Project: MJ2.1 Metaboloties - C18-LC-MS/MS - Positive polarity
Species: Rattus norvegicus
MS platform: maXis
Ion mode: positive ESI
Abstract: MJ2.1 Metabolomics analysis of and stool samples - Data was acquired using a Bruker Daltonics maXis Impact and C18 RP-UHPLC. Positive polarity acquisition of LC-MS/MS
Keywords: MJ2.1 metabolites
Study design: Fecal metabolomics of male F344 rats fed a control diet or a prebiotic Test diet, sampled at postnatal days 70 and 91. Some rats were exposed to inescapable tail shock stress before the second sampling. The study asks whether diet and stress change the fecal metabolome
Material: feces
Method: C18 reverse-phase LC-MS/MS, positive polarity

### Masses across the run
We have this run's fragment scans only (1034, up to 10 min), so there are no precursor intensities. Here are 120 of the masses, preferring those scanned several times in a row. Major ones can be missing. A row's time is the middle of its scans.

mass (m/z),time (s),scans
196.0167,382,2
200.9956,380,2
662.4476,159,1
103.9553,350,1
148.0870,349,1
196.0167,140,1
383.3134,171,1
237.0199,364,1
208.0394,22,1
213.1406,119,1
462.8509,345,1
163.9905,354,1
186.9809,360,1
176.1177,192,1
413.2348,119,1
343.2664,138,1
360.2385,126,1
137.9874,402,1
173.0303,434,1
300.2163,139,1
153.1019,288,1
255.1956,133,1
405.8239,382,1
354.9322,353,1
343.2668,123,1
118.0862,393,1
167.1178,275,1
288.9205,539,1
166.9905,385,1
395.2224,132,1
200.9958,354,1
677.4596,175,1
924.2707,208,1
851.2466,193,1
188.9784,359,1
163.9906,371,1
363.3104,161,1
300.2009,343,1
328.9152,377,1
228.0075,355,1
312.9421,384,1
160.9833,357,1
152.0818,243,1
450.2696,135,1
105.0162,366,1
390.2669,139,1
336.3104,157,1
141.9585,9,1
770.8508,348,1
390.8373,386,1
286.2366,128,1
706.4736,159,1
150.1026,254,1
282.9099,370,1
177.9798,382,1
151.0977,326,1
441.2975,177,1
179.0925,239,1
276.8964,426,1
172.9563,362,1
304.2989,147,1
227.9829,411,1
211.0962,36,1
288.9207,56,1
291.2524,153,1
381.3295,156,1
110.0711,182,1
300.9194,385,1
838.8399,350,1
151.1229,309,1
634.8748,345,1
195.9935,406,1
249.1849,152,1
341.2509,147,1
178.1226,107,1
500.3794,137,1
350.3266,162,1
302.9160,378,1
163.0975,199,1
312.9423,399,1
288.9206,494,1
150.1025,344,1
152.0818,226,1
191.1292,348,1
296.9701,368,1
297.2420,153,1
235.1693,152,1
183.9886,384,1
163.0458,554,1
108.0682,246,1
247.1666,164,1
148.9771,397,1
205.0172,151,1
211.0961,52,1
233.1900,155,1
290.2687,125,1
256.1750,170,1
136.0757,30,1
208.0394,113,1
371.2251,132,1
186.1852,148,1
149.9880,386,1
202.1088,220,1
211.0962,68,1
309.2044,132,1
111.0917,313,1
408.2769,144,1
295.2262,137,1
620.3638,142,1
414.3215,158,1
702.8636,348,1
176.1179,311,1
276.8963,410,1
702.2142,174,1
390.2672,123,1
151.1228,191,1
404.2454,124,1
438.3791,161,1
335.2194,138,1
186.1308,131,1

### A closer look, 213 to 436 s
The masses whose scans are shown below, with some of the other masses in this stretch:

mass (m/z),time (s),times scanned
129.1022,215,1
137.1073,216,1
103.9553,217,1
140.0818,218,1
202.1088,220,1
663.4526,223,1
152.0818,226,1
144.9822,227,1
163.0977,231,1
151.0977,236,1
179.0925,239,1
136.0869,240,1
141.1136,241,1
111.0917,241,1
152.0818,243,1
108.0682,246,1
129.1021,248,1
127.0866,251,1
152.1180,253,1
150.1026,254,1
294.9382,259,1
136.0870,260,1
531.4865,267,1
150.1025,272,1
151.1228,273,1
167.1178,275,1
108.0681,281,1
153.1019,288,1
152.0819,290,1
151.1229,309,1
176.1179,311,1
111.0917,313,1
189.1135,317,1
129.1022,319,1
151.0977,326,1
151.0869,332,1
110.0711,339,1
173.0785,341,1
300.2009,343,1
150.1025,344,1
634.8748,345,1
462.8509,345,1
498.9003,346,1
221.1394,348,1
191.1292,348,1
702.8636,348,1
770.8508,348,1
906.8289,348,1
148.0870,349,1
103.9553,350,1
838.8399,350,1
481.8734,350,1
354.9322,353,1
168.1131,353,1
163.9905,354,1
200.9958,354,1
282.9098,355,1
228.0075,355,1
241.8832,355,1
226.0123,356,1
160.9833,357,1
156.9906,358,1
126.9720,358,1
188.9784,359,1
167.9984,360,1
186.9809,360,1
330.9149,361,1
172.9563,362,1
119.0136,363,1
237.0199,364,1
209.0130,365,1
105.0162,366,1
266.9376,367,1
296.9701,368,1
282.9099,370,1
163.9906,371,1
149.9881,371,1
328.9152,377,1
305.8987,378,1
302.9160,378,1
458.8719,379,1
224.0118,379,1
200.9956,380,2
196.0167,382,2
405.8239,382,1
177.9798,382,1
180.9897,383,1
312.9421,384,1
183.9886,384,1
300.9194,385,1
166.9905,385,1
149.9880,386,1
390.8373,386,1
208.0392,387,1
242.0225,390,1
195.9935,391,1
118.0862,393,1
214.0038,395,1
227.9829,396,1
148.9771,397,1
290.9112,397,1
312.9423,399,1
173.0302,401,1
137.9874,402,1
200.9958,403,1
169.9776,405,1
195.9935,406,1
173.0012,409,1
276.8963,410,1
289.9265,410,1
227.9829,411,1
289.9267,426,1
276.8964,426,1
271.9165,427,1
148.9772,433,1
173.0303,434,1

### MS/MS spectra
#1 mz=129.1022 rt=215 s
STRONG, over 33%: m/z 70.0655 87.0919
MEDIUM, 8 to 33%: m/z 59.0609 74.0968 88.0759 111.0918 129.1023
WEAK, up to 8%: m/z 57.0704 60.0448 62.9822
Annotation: Fragment formulas: 111.0918 C6H11N2+, 88.0759 C4H10NO+, 87.0919 C4H11N2+, 74.0968 C4H12N+, 70.0655 C4H8N+, 59.0609 C2H7N2+. Likely formula C6H12N2O ([M+H]+, ion C6H13N2O+).

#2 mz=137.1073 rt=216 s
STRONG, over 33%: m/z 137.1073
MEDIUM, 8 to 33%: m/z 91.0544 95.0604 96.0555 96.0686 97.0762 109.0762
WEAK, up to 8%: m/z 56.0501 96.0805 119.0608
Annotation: Fragments: 109.0762 C6H9N2+, 97.0762 C5H9N2+, 95.0604 C5H7N2+, 91.0544 C7H7+. The ion is C8H13N2+.
Candidates for C8H12N2 [M+H]+, with the chance of each: 3,5-dimethyl-1-prop-2-enylpyrazole, C=CCn1nc(C)cc1C, p=0.10; 2,5-dimethyl-1-prop-2-enylimidazole, C=CCn1c(C)cnc1C, p=0.06; 2,4-dimethyl-1-prop-2-enylimidazole, C=CCn1cc(C)nc1C, p=0.03; none of these, p=0.81

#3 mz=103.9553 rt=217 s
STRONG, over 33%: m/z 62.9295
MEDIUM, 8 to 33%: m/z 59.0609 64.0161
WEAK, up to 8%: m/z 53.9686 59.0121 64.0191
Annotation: Not annotated.

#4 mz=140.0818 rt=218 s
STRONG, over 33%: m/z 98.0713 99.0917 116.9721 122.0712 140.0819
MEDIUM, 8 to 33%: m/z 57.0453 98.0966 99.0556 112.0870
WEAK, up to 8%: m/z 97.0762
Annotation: Assigned product ions: 122.0712 C6H8N3+, 99.0556 C4H7N2O+, 98.0713 C4H8N3+. The ion is C6H10N3O+.

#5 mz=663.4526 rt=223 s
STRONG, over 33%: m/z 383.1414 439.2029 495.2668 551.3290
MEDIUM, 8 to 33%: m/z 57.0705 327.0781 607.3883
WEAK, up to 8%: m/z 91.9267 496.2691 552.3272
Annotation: Mass differences fit C4H8 to 607.3883. Fragments: 551.3290 C34H48O4P+, 495.2668 C30H40O4P+, 439.2029 C26H32O4P+, 383.1414 C22H24O4P+. [M+H]+ of C42H63O4P, probably Tris(2,4-di-tert-butylphenyl)phosphate, CC(C)(C)c1ccc(OP(=O)(Oc2ccc(C(C)(C)C)cc2C(C)(C)C)Oc2ccc(C(C)(C)C)cc2C(C)(C)C)c(C(C)(C)C)c1.
Candidates for C42H63O4P [M+H]+, with the chance of each: Tris(2,4-di-tert-butylphenyl)phosphate, CC(C)(C)c1ccc(OP(=O)(Oc2ccc(C(C)(C)C)cc2C(C)(C)C)Oc2ccc(C(C)(C)C)cc2C(C)(C)C)c(C(C)(C)C)c1, p=0.81; none of these, p=0.19

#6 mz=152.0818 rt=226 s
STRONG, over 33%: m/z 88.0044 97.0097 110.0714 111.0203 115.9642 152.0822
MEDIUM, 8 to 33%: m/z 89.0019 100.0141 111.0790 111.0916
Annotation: Mass differences fit C2H2O to 110.0714. Tentative composition C7H10N3O+.

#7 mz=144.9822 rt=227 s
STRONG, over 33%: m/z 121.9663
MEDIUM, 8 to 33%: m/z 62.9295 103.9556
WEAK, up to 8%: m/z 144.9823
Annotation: Reads as inorganic or metal-containing ion.

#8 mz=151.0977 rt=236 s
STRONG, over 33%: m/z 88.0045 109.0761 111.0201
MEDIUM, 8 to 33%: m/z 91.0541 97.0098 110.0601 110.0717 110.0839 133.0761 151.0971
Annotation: Tentative composition C7H11N4+. The call may need more than this one scan.

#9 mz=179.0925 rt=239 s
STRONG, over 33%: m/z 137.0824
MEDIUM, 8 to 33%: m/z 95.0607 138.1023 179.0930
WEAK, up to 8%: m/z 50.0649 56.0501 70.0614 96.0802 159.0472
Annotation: Mass differences fit C2H2O to 137.0824. Peaks explained: 137.0824 C6H9N4+, 95.0607 C5H7N2+. Likely formula C8H10N4O ([M+H]+, ion C8H11N4O+).
Candidates for C8H10N4O [M+H]+, with the chance of each: Cc1nc(N)nc2c1CCC(=O)N2, p=0.12; none of these, p=0.88

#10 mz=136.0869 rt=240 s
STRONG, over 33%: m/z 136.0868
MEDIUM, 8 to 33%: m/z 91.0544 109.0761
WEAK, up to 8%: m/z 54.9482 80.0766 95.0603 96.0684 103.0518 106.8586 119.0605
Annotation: Fragment formulas: 119.0605 C7H7N2+, 109.0761 C6H9N2+, 95.0603 C5H7N2+. The ion is C7H10N3+.

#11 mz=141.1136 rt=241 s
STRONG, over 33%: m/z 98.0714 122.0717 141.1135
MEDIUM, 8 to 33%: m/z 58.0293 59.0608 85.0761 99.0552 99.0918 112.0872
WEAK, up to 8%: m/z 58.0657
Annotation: Assigned product ions: 112.0872 C5H10N3+, 99.0918 C5H11N2+, 98.0714 C4H8N3+, 85.0761 C4H9N2+, 59.0608 C2H7N2+, 58.0657 C3H8N+. [M+H]+ of C6H12N4; best candidate, uncertain: Methenamine, C1N2CN3CN1CN(C2)C3.
Candidates for C6H12N4 [M+H]+, with the chance of each: Methenamine, C1N2CN3CN1CN(C2)C3, p=0.52; 1,3,5,7-tetrazatricyclo[5.1.1.13,5]decane, C1N2CN1CN1CN(C1)C2, p=0.12; 1,3,5-triazatricyclo[3.3.1.03,7]nonan-7-amine, NC12CN3CN(CN1C3)C2, p=0.06; 1,2,3,4,5,6,7,8-octahydropyrazino[2,3-b]pyrazine, C1CNC2=C(N1)NCCN2, p=0.04; none of these, p=0.26

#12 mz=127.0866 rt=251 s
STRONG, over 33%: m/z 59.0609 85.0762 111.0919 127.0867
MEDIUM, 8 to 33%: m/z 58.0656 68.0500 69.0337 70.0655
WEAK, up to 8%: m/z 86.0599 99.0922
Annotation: Fragment formulas: 85.0762 C4H9N2+, 68.0500 C4H6N+, 59.0609 C2H7N2+. The ion is C6H11N2O+.

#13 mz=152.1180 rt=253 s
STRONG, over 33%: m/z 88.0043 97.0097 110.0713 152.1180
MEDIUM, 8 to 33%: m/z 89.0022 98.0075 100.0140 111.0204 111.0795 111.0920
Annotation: Mass differences fit C3H6 to 110.0713. Tentative composition C8H14N3+. The call may need more than this one scan.

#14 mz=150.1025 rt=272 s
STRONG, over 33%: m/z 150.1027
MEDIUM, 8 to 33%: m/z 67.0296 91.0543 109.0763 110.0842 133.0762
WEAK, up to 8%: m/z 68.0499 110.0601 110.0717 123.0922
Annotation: Assigned ions: 133.0762 C8H9N2+, 110.0717 C5H8N3+, 109.0763 C6H9N2+, 91.0543 C7H7+, 68.0499 C4H6N+, 67.0296 C3H3N2+. The ion is C8H12N3+.

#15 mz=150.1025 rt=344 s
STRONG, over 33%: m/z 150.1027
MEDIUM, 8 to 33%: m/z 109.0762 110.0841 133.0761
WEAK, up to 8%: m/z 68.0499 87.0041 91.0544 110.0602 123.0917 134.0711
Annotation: Fragment formulas: 134.0711 C7H8N3+, 133.0761 C8H9N2+, 123.0917 C7H11N2+, 109.0762 C6H9N2+, 91.0544 C7H7+, 68.0499 C4H6N+. The ion is C8H12N3+.

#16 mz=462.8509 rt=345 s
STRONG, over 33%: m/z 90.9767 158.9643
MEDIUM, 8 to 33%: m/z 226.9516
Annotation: Likely salt cluster ion: C4H8O10Cl2Na6K+.

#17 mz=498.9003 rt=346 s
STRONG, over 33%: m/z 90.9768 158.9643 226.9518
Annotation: Reads as salt cluster ion.

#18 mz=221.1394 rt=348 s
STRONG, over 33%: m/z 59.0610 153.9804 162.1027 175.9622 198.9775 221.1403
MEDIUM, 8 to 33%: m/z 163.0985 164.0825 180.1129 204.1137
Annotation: Mass differences fit NH3 to 204.1137. Tentative composition C11H17N4O+. This ion alone may not settle the call.

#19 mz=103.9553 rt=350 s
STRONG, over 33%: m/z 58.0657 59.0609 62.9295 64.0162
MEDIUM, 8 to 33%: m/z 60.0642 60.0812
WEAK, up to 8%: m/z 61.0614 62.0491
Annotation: No confident match or formula.

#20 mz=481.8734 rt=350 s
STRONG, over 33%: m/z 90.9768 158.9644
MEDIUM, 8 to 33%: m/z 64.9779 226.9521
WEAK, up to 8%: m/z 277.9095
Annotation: Reads as inorganic or metal-containing ion.

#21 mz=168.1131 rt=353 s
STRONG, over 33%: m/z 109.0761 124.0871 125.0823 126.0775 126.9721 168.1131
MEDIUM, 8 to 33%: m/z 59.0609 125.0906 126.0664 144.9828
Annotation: Mass differences fit C3H6 to 126.0664. Peaks explained: 124.0871 C6H10N3+, 109.0761 C6H9N2+, 59.0609 C2H7N2+. Likely formula C8H13N3O ([M+H]+, ion C8H14N3O+).
Candidates for C8H13N3O [M+H]+, with the chance of each: CC(=O)N(C)CCc1c[nH]cn1 (in silico), p=0.20; none of these, p=0.80

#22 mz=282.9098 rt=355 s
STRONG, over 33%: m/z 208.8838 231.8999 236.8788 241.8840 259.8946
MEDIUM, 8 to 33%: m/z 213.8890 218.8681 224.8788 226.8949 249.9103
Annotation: Reads as inorganic or metal-containing ion.

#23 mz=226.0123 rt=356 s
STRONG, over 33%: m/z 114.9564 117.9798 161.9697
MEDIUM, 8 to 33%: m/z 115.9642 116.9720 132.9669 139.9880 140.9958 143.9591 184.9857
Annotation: Reads as inorganic or metal-containing ion.

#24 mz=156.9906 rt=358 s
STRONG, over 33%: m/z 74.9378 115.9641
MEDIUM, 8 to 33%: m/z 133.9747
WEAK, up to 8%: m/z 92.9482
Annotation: Reads as inorganic or metal-containing ion.

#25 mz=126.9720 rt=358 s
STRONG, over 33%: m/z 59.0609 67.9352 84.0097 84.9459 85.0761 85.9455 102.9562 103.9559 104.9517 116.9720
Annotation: No annotation.

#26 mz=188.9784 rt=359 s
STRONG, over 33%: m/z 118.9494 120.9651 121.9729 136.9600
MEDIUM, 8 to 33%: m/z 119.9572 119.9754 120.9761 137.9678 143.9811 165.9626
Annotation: Reads as inorganic or metal-containing ion.

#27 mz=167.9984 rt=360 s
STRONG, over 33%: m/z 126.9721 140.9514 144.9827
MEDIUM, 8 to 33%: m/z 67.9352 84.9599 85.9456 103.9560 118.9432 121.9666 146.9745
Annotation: Reads as inorganic or metal-containing ion.

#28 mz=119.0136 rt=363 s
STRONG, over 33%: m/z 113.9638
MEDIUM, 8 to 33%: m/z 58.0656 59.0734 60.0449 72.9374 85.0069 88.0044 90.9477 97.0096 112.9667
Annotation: Not annotated.

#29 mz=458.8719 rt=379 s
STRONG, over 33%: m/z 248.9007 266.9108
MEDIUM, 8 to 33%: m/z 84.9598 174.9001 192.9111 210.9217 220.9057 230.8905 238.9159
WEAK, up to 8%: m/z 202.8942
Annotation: Reads as inorganic or metal-containing ion.

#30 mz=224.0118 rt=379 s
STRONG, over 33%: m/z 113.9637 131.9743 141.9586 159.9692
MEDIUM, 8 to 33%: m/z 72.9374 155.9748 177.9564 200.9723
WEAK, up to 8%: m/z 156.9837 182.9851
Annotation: Reads as inorganic or metal-containing ion.

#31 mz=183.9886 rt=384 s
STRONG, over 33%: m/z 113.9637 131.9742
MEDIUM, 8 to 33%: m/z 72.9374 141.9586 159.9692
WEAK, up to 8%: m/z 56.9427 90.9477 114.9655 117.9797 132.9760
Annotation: Reads as inorganic or metal-containing ion.

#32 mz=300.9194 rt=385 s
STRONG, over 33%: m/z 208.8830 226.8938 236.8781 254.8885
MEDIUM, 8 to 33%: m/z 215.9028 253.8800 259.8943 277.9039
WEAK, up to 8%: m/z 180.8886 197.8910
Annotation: Reads as inorganic or metal-containing ion.

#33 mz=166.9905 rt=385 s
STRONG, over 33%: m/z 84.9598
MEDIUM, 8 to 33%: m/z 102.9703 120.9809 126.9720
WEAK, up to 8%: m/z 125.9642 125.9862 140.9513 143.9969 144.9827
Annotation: Reads as inorganic or metal-containing ion.

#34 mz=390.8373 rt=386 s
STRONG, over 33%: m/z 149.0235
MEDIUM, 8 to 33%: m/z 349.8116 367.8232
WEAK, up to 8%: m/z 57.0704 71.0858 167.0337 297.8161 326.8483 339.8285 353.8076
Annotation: Small ions: 71.0858 C5H11+, 57.0704 C4H9+.

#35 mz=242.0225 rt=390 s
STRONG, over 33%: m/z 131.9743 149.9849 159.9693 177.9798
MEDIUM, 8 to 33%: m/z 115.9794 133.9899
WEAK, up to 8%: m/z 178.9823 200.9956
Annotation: Reads as inorganic or metal-containing ion.

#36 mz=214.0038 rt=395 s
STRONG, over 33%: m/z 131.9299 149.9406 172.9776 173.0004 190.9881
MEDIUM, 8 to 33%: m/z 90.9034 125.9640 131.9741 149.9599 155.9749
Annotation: Reads as inorganic or metal-containing ion.

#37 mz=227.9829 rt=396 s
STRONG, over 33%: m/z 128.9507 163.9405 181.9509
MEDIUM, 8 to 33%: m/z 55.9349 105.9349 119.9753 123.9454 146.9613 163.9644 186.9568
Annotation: Reads as inorganic or metal-containing ion.

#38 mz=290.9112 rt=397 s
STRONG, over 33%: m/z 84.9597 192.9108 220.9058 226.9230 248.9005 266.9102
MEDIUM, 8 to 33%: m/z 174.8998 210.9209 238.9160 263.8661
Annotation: Reads as inorganic or metal-containing ion.

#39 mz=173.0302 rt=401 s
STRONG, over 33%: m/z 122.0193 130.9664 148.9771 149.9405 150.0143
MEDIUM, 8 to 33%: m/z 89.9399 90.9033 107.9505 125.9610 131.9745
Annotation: Reads as inorganic or metal-containing ion.

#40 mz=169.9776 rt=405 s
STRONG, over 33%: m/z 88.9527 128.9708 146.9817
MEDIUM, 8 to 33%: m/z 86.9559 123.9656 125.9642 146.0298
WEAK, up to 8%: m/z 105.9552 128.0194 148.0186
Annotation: Reads as inorganic or metal-containing ion.

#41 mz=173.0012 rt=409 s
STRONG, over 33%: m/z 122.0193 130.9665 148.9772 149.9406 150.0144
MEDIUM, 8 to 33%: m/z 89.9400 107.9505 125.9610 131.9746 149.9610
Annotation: Reads as inorganic or metal-containing ion.

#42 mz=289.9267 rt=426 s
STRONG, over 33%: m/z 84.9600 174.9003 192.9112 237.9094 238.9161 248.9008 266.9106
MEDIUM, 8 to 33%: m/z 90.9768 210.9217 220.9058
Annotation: Reads as inorganic or metal-containing ion.

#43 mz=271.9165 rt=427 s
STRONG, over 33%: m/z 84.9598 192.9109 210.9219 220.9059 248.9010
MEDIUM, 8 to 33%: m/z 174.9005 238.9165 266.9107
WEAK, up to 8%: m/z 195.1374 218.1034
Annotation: Reads as inorganic or metal-containing ion.

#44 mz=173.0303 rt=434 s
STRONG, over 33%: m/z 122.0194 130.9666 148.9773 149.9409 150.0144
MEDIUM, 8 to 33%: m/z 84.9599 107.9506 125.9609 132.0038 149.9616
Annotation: Reads as inorganic or metal-containing ion.

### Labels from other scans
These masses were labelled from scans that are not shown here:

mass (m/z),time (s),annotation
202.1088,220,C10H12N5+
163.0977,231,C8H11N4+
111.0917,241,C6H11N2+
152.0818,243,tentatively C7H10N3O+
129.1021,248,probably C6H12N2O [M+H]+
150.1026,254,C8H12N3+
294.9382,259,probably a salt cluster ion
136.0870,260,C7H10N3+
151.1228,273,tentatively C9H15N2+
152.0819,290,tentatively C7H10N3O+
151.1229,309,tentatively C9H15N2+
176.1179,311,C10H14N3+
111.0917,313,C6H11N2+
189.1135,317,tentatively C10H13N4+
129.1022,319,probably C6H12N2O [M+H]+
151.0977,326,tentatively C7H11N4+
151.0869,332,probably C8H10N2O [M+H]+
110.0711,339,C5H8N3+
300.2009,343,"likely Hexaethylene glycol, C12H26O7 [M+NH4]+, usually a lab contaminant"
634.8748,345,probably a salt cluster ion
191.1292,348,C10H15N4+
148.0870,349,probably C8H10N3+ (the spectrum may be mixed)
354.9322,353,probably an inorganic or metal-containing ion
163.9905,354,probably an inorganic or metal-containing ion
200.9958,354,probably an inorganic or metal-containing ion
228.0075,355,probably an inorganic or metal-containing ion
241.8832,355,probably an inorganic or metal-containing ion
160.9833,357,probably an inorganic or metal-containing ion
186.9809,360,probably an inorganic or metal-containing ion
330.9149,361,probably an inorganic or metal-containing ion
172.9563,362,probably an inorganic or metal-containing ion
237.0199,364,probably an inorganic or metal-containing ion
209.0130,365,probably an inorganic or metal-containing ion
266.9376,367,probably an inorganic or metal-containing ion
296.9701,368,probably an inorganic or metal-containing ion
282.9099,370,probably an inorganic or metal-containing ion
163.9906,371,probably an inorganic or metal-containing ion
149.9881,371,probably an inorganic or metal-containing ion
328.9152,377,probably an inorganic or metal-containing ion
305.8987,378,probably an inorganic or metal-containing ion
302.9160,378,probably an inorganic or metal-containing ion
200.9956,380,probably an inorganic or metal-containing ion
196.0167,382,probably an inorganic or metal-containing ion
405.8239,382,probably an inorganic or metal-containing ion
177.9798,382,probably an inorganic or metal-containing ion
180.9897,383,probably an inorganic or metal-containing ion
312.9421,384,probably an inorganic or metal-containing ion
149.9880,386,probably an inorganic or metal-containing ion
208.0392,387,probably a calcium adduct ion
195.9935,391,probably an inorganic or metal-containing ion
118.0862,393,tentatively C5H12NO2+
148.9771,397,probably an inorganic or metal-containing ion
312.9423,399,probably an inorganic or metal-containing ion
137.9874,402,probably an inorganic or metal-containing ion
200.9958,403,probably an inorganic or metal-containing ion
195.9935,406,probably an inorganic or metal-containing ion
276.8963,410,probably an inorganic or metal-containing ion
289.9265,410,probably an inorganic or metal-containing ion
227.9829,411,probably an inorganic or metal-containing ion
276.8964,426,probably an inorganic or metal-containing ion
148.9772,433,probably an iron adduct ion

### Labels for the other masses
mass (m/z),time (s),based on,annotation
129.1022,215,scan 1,probably C6H12N2O [M+H]+
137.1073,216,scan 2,C8H13N2+
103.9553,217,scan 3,unassigned
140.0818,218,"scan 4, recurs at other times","C6H10N3O+ (perhaps background, or a peak's tail)"
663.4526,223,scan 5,"likely Tris(2,4-di-tert-butylphenyl)phosphate, C42H63O4P [M+H]+, usually a lab contaminant"
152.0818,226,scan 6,tentatively C7H10N3O+
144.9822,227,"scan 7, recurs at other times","probably an inorganic or metal-containing ion (perhaps background, or a peak's tail)"
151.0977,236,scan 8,tentatively C7H11N4+
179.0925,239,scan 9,probably C8H10N4O [M+H]+
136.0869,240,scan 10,C7H10N3+
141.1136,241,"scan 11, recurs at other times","tentatively Methenamine, C6H12N4 [M+H]+, usually a lab contaminant (perhaps background, or a peak's tail)"
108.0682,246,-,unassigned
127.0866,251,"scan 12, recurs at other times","C6H11N2O+ (perhaps background, or a peak's tail)"
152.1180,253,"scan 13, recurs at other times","tentatively C8H14N3+ (perhaps background, or a peak's tail)"
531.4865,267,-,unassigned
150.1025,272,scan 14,C8H12N3+
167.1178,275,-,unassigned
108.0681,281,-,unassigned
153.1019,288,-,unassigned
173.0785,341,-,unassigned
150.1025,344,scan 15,C8H12N3+
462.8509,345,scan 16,probably a salt cluster ion
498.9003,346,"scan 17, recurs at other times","probably a salt cluster ion (perhaps background, or a peak's tail)"
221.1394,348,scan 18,tentatively C11H17N4O+
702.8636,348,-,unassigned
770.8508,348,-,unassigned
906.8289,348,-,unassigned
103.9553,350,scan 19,unassigned
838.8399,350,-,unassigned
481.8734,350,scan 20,probably an inorganic or metal-containing ion
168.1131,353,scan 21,probably C8H13N3O [M+H]+
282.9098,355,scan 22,probably an inorganic or metal-containing ion
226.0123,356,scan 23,probably an inorganic or metal-containing ion
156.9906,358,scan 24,probably an inorganic or metal-containing ion
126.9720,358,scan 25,unassigned
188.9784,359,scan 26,probably an inorganic or metal-containing ion
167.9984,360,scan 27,probably an inorganic or metal-containing ion
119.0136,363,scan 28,unassigned
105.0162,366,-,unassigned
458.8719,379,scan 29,probably an inorganic or metal-containing ion
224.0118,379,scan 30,probably an inorganic or metal-containing ion
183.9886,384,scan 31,probably an inorganic or metal-containing ion
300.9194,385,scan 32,probably an inorganic or metal-containing ion
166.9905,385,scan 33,probably an inorganic or metal-containing ion
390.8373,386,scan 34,unassigned
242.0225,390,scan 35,probably an inorganic or metal-containing ion
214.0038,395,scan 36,probably an inorganic or metal-containing ion
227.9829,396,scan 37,probably an inorganic or metal-containing ion
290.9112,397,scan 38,probably an inorganic or metal-containing ion
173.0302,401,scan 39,probably an inorganic or metal-containing ion
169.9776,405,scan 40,probably an inorganic or metal-containing ion
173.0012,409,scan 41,probably an inorganic or metal-containing ion
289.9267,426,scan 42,probably an inorganic or metal-containing ion
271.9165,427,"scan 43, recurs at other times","probably an inorganic or metal-containing ion (perhaps background, or a peak's tail)"
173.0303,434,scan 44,probably an inorganic or metal-containing ion